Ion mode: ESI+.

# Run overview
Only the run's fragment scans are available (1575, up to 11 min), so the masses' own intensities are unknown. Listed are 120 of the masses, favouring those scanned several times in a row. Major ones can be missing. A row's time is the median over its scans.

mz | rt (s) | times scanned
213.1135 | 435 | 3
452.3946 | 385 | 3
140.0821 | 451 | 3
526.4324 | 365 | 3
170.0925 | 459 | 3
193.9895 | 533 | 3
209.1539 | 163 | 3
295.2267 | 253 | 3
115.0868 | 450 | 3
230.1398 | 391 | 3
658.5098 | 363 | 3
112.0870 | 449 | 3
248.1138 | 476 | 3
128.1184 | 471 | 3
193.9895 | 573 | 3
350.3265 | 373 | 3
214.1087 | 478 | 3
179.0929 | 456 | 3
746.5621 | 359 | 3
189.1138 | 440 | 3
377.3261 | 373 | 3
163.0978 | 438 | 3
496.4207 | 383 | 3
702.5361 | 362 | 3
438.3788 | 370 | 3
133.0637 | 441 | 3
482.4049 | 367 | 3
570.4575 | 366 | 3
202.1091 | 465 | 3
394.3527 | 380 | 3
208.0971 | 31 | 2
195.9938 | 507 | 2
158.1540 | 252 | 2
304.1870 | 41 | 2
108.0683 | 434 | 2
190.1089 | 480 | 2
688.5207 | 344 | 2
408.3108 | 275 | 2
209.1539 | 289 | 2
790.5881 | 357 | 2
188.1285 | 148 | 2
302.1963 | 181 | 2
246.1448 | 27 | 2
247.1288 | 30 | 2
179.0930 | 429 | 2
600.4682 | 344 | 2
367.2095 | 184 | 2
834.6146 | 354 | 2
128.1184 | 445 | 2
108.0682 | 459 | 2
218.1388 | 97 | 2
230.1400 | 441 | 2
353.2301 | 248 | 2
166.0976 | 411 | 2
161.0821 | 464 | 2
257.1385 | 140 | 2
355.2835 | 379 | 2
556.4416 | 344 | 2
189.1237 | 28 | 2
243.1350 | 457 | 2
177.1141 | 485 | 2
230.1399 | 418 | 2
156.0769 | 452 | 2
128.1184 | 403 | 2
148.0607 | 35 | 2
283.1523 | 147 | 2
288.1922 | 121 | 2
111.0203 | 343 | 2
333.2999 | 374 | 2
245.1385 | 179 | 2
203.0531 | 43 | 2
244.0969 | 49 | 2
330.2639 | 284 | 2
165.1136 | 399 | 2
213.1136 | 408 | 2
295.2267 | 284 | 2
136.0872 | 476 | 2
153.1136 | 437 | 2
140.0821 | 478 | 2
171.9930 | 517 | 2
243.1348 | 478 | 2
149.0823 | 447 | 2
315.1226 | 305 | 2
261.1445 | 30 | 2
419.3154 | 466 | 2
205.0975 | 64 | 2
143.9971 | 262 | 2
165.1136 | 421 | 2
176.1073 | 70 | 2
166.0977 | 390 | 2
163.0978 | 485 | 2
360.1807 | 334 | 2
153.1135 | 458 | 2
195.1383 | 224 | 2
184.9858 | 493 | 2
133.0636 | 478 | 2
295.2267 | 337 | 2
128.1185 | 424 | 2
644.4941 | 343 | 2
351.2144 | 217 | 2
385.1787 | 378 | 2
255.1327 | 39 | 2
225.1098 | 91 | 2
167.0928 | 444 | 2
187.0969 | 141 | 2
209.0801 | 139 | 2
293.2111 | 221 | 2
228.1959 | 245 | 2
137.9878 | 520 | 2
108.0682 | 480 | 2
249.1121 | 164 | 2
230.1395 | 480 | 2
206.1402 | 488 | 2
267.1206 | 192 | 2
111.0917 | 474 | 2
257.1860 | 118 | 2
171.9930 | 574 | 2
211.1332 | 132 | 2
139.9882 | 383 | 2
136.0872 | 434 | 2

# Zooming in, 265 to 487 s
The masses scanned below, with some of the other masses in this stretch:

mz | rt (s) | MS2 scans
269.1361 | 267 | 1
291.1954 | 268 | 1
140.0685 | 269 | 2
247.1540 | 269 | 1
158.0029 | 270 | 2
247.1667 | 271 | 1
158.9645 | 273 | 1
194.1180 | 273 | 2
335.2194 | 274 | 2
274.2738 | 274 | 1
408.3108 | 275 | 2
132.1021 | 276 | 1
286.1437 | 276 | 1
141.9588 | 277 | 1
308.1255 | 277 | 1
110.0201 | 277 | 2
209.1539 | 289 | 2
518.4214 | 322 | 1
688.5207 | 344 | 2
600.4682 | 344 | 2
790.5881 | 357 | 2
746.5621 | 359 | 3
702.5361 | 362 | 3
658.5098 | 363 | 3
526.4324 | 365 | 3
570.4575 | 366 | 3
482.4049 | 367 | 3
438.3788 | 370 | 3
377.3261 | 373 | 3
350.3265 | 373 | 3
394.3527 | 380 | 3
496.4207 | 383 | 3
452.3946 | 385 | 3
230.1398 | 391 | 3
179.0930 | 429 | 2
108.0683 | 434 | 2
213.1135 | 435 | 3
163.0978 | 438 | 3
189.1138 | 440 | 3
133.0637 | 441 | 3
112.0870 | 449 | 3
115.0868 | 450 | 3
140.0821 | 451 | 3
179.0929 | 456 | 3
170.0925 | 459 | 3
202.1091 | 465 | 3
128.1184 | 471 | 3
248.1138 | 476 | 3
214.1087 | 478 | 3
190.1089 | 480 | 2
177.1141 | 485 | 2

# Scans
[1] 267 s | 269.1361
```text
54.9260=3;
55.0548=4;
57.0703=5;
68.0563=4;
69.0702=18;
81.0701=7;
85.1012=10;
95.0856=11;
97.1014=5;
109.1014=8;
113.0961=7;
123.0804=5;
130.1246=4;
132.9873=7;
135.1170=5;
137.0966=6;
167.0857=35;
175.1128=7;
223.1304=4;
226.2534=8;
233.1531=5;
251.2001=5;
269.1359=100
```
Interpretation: Composition C12H22NaO5+; not identified further. Another ion of the same compound would help confirm this. (p = 0.97).
Peak formulas, by exact mass: m/z 269.1359 precursor; m/z 223.1304 C11H20NaO3+ (loss of CH2O2); m/z 175.1128 C12H15O+; m/z 137.0966 C9H13O+; m/z 135.1170 C10H15+; m/z 123.0804 C8H11O+; m/z 113.0961 C7H13O+; m/z 109.1014 C8H13+; m/z 97.1014 C7H13+; m/z 95.0856 C7H11+; m/z 85.1012 C6H13+; m/z 81.0701 C6H9+; m/z 69.0702 C5H9+; m/z 57.0703 C4H9+; m/z 55.0548 C4H7+

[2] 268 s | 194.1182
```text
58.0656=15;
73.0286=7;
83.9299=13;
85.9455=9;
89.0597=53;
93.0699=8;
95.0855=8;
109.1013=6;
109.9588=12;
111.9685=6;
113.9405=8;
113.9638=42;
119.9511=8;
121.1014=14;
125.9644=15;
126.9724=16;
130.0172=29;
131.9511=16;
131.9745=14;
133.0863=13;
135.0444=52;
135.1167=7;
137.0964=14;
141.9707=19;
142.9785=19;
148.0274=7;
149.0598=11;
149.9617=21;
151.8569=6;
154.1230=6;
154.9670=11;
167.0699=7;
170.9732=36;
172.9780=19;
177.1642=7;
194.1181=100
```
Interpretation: Tentative composition C11H16NO2+. A better scan would help confirm this. Some main peaks are unassigned, so the spectrum may be mixed.

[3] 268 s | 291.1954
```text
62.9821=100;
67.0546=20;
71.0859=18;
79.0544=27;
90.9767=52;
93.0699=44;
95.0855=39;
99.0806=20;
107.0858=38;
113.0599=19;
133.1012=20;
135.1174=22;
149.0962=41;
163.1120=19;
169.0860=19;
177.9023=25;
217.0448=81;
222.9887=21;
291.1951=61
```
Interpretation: C18H27O3+; most likely C18H26O3 as [M+H]+. No structure assigned. (p = 0.77).
Candidates for C18H26O3 [M+H]+, with the chance of each: 0.08 oxabolone, CC12CCC3C4CCC(=O)C(O)=C4CCC3C1CCC2O; 0.08 CC12CCC(=O)OC1=CCC1C2CCC2(C)C(O)CCC12; 0.84 none of these
Peak formulas, by exact mass: m/z 291.1951 precursor; m/z 169.0860 C9H13O3+; m/z 163.1120 C11H15O+; m/z 149.0962 C10H13O+; m/z 135.1174 C10H15+; m/z 133.1012 C10H13+; m/z 113.0599 C6H9O2+; m/z 107.0858 C8H11+; m/z 99.0806 C6H11O+; m/z 95.0855 C7H11+; m/z 93.0699 C7H9+; m/z 79.0544 C6H7+; m/z 71.0859 C5H11+; m/z 67.0546 C5H7+

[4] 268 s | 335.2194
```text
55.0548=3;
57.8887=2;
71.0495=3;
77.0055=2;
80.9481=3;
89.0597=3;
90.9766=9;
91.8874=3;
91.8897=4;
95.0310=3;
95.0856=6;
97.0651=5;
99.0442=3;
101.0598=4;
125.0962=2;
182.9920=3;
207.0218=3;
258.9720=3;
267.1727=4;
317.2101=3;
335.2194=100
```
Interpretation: Tentative composition C18H32NaO4+. A better scan would help confirm this.

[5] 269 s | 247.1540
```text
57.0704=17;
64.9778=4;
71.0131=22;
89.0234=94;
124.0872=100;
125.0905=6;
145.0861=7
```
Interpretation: Composition C12H23O5+; not identified further. (p = 0.99). Likely class: Hydroxy acids and derivatives.
Peak formulas, by exact mass: m/z 145.0861 C7H13O3+; m/z 89.0234 C3H5O3+; m/z 71.0131 C3H3O2+; m/z 57.0704 C4H9+

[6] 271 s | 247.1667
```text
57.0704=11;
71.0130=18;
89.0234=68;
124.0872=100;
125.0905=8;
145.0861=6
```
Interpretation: Composition C14H24NaO2+; not identified further. Another ion of the same compound would help confirm this.

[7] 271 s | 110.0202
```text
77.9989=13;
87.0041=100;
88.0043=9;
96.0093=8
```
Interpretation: Likely inorganic or metal-containing ion. A better scan would help confirm this. (p = 0.89)

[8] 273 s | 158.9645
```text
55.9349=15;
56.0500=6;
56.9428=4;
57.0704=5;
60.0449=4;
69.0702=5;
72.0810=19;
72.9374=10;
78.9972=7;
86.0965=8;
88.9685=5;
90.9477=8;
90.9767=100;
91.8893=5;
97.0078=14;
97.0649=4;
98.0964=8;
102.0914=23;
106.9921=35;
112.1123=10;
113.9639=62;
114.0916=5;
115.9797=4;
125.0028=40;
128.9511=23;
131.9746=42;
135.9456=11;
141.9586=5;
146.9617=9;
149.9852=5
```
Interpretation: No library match. Formula: undetermined.

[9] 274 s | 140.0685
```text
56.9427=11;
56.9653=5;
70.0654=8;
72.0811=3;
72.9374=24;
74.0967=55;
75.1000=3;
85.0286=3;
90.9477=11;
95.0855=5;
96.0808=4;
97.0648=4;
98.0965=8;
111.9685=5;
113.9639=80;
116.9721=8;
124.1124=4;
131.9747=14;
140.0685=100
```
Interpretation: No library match. Formula: undetermined. By mass alone: 70.0654 C4H8N+.

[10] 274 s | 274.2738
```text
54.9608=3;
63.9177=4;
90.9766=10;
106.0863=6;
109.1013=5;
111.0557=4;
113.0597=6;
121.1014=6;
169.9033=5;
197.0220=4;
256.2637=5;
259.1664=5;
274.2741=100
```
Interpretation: Composition C16H36NO2+; not identified further. A better scan would help confirm this.

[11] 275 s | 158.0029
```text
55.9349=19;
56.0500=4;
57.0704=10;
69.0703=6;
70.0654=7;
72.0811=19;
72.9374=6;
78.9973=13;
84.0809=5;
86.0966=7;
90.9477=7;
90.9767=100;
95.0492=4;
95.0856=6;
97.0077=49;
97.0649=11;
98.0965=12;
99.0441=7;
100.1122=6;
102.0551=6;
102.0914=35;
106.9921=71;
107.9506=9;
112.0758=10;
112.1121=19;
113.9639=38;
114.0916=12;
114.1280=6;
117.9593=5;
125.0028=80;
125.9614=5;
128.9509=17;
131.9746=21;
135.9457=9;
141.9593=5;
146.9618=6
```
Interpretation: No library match. Formula: undetermined.

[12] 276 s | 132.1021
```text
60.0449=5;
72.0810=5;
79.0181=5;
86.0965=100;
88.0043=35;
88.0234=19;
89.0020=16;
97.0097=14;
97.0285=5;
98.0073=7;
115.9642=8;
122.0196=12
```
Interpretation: Tentatively Leucine, CC(C)CC(N)C(=O)O or a related isomer (C6H13NO2, [M+H]+). (p = 0.66). Likely class: Carboxylic acids and derivatives.
Peak formulas, by exact mass: m/z 86.0965 C5H12N+ (loss of CH2O2); m/z 72.0810 C4H10N+ (loss of C2H4O2); m/z 60.0449 C2H6NO+ (loss of C4H8O)

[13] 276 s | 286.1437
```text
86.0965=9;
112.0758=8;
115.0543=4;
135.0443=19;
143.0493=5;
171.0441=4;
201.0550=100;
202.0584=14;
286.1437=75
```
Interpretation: Piperine, C17H19NO3, [M+H]+, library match (level 2). SMILES O=C(C=CC=Cc1ccc2c(c1)OCO2)N1CCCCC1. Belongs to Alkaloids and derivatives.
Peak formulas, by exact mass: m/z 286.1437 precursor; m/z 201.0550 C12H9O3+ from *C(=O)C=CC=Cc1ccc2c(c1)OCO2; m/z 171.0441 C11H7O2+; m/z 143.0493 C10H7O+; m/z 135.0443 C8H7O2+; m/z 115.0543 C9H7+; m/z 112.0758 C6H10NO+ from *C(=O)N1CCCCC1; m/z 86.0965 C5H12N+ from *N1CCCCC1

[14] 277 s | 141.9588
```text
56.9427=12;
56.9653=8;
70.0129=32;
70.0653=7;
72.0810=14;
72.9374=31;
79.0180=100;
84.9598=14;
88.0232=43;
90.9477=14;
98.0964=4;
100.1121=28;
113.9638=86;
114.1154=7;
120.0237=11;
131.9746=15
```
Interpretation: Probably not a sample metabolite as such: iron adduct ion, FeC3H4NO2+. A better scan would help confirm this. (p = 0.95)

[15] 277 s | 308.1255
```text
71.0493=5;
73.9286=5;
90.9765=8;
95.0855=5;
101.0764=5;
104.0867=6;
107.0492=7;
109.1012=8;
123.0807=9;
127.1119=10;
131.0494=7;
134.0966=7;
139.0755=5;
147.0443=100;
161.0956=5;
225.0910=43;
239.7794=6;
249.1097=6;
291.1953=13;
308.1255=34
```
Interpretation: Appears at about the same time as scan 13, and the two masses fit one molecule, C17H19NO3, as [M+H]+ there and [M+Na]+ here. Likely Piperine, O=C(C=CC=Cc1ccc2c(c1)OCO2)N1CCCCC1 (C17H19NO3, [M+Na]+). Another ion of the same compound would help confirm this. (p = 0.70).
Peak formulas, by exact mass: m/z 308.1255 precursor; m/z 225.0910 C15H13O2+ (loss of C2H6NNaO); m/z 161.0956 C11H13O+; m/z 147.0443 C9H7O2+ from *C=Cc1ccc2c(c1)OCO2; m/z 139.0755 C8H11O2+; m/z 134.0966 C9H12N+; m/z 131.0494 C9H7O+; m/z 127.1119 C8H15O+; m/z 123.0807 C8H11O+; m/z 109.1012 C8H13+; m/z 107.0492 C7H7O+; m/z 95.0855 C7H11+; m/z 71.0493 C4H7O+

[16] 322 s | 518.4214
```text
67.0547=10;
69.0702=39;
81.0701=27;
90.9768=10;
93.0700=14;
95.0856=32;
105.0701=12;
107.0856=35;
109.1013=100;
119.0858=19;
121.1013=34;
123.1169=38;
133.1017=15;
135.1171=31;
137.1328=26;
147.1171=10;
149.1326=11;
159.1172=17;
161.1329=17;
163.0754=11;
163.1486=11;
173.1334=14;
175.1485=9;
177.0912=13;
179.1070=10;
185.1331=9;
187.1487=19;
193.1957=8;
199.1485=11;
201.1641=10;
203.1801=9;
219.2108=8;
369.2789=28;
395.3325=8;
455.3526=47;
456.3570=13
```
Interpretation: C32H56NO4+; most likely C32H52O4 as [M+NH4]+. No structure assigned. (p = 0.97).
Peak formulas, by exact mass: m/z 455.3526 C30H47O3+; m/z 219.2108 C16H27+; m/z 203.1801 C15H23+; m/z 201.1641 C15H21+; m/z 199.1485 C15H19+; m/z 193.1957 C14H25+; m/z 187.1487 C14H19+; m/z 185.1331 C14H17+; m/z 179.1070 C11H15O2+; m/z 177.0912 C11H13O2+; m/z 175.1485 C13H19+; m/z 173.1334 C13H17+; m/z 163.1486 C12H19+; m/z 163.0754 C10H11O2+; m/z 161.1329 C12H17+; m/z 159.1172 C12H15+; m/z 149.1326 C11H17+; m/z 147.1171 C11H15+; m/z 137.1328 C10H17+; m/z 135.1171 C10H15+; m/z 133.1017 C10H13+; m/z 123.1169 C9H15+; m/z 121.1013 C9H13+; m/z 119.0858 C9H11+; m/z 109.1013 C8H13+; m/z 107.0856 C8H11+; m/z 105.0701 C8H9+; m/z 95.0856 C7H11+; m/z 93.0700 C7H9+; m/z 81.0701 C6H9+; m/z 69.0702 C5H9+; m/z 67.0547 C5H7+

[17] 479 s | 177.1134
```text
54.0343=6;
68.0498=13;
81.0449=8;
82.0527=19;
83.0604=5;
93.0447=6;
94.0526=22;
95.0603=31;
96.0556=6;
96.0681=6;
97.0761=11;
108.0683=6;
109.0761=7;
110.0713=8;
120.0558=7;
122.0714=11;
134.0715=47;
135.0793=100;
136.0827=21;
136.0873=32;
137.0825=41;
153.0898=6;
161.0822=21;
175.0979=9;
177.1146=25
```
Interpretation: Tentative composition C9H13N4+. A better scan would help confirm this. (p = 0.90).
Peak formulas, by exact mass: m/z 177.1146 precursor; m/z 161.0822 C8H9N4+ (loss of CH4); m/z 137.0825 C6H9N4+ (loss of C3H4); m/z 136.0873 C7H10N3+ (loss of C2H3N); m/z 135.0793 C7H9N3+•; m/z 134.0715 C7H8N3+ (loss of C2H5N); m/z 122.0714 C6H8N3+ (loss of C3H5N); m/z 120.0558 C6H6N3+ (loss of C3H7N); m/z 110.0713 C5H8N3+ (loss of C4H5N); m/z 109.0761 C6H9N2+ (loss of C3H4N2); m/z 97.0761 C5H9N2+ (loss of C4H4N2); m/z 95.0603 C5H7N2+ (loss of C4H6N2); m/z 94.0526 C5H6N2+•; m/z 93.0447 C5H5N2+ (loss of C4H8N2); m/z 83.0604 C4H7N2+ (loss of C5H6N2); m/z 81.0449 C4H5N2+ (loss of C5H8N2); m/z 68.0498 C4H6N+; m/z 54.0343 C3H4N+

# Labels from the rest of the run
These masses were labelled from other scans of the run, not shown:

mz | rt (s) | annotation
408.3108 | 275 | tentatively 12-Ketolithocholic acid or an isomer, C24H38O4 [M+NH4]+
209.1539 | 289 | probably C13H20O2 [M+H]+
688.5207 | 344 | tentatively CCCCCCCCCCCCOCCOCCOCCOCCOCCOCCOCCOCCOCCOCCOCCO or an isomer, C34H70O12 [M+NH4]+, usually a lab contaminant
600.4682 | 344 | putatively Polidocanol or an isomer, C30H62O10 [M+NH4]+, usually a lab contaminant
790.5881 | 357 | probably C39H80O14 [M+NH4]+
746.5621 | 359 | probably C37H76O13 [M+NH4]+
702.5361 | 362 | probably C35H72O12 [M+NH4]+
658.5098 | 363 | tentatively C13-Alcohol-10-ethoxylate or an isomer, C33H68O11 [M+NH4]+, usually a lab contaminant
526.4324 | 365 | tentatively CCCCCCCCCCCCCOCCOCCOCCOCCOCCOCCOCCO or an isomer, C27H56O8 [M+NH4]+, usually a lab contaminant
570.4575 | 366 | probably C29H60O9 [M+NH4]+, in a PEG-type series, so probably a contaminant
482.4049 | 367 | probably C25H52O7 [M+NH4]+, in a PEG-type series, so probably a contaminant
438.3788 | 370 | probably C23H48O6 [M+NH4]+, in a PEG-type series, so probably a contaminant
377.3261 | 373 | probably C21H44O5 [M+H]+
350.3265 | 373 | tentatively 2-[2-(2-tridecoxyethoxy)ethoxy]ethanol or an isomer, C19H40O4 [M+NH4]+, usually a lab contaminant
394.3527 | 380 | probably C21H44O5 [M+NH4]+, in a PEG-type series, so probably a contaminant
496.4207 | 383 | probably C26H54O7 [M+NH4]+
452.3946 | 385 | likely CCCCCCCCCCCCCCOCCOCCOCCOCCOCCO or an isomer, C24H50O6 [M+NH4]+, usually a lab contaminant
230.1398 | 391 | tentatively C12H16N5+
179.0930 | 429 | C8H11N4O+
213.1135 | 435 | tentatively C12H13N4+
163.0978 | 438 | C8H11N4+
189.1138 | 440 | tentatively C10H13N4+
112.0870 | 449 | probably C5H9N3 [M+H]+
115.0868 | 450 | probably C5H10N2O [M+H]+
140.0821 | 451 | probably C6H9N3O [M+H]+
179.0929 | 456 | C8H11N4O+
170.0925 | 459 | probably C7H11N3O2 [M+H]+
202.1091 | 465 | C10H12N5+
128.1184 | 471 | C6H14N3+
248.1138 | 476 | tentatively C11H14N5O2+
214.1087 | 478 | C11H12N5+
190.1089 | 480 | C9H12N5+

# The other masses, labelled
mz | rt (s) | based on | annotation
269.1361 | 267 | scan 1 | probably C12H22NaO5+
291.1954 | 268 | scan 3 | probably C18H26O3 [M+H]+
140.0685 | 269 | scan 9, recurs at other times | unlabelled (perhaps background, or a peak's tail)
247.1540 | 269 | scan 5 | C12H23O5+
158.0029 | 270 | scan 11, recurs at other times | unlabelled (perhaps background, or a peak's tail)
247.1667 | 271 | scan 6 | probably C14H24NaO2+
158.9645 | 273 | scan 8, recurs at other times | unlabelled (perhaps background, or a peak's tail)
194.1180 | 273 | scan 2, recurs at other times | tentatively C11H16NO2+ (the spectrum may be mixed) (perhaps background, or a peak's tail)
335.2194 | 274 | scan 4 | tentatively C18H32NaO4+
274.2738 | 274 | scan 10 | probably C16H36NO2+
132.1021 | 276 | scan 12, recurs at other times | tentatively Leucine or an isomer, C6H13NO2 [M+H]+ (perhaps background, or a peak's tail)
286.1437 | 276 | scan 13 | putatively Piperine, C17H19NO3 [M+H]+
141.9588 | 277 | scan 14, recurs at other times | probably an iron adduct ion (perhaps background, or a peak's tail)
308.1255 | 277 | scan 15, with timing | probably [M+Na]+ of the molecule that gives 286.1437 (putatively Piperine)
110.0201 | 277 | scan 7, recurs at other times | probably an inorganic or metal-containing ion (perhaps background, or a peak's tail)
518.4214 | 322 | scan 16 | probably C32H52O4 [M+NH4]+
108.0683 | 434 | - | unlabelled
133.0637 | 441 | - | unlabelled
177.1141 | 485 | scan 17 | tentatively C9H13N4+

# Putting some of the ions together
- At 276 s, 2 masses probably come from one molecule, putatively Piperine (C17H19NO3): 286.1437 [M+H]+ and 308.1255 [M+Na]+.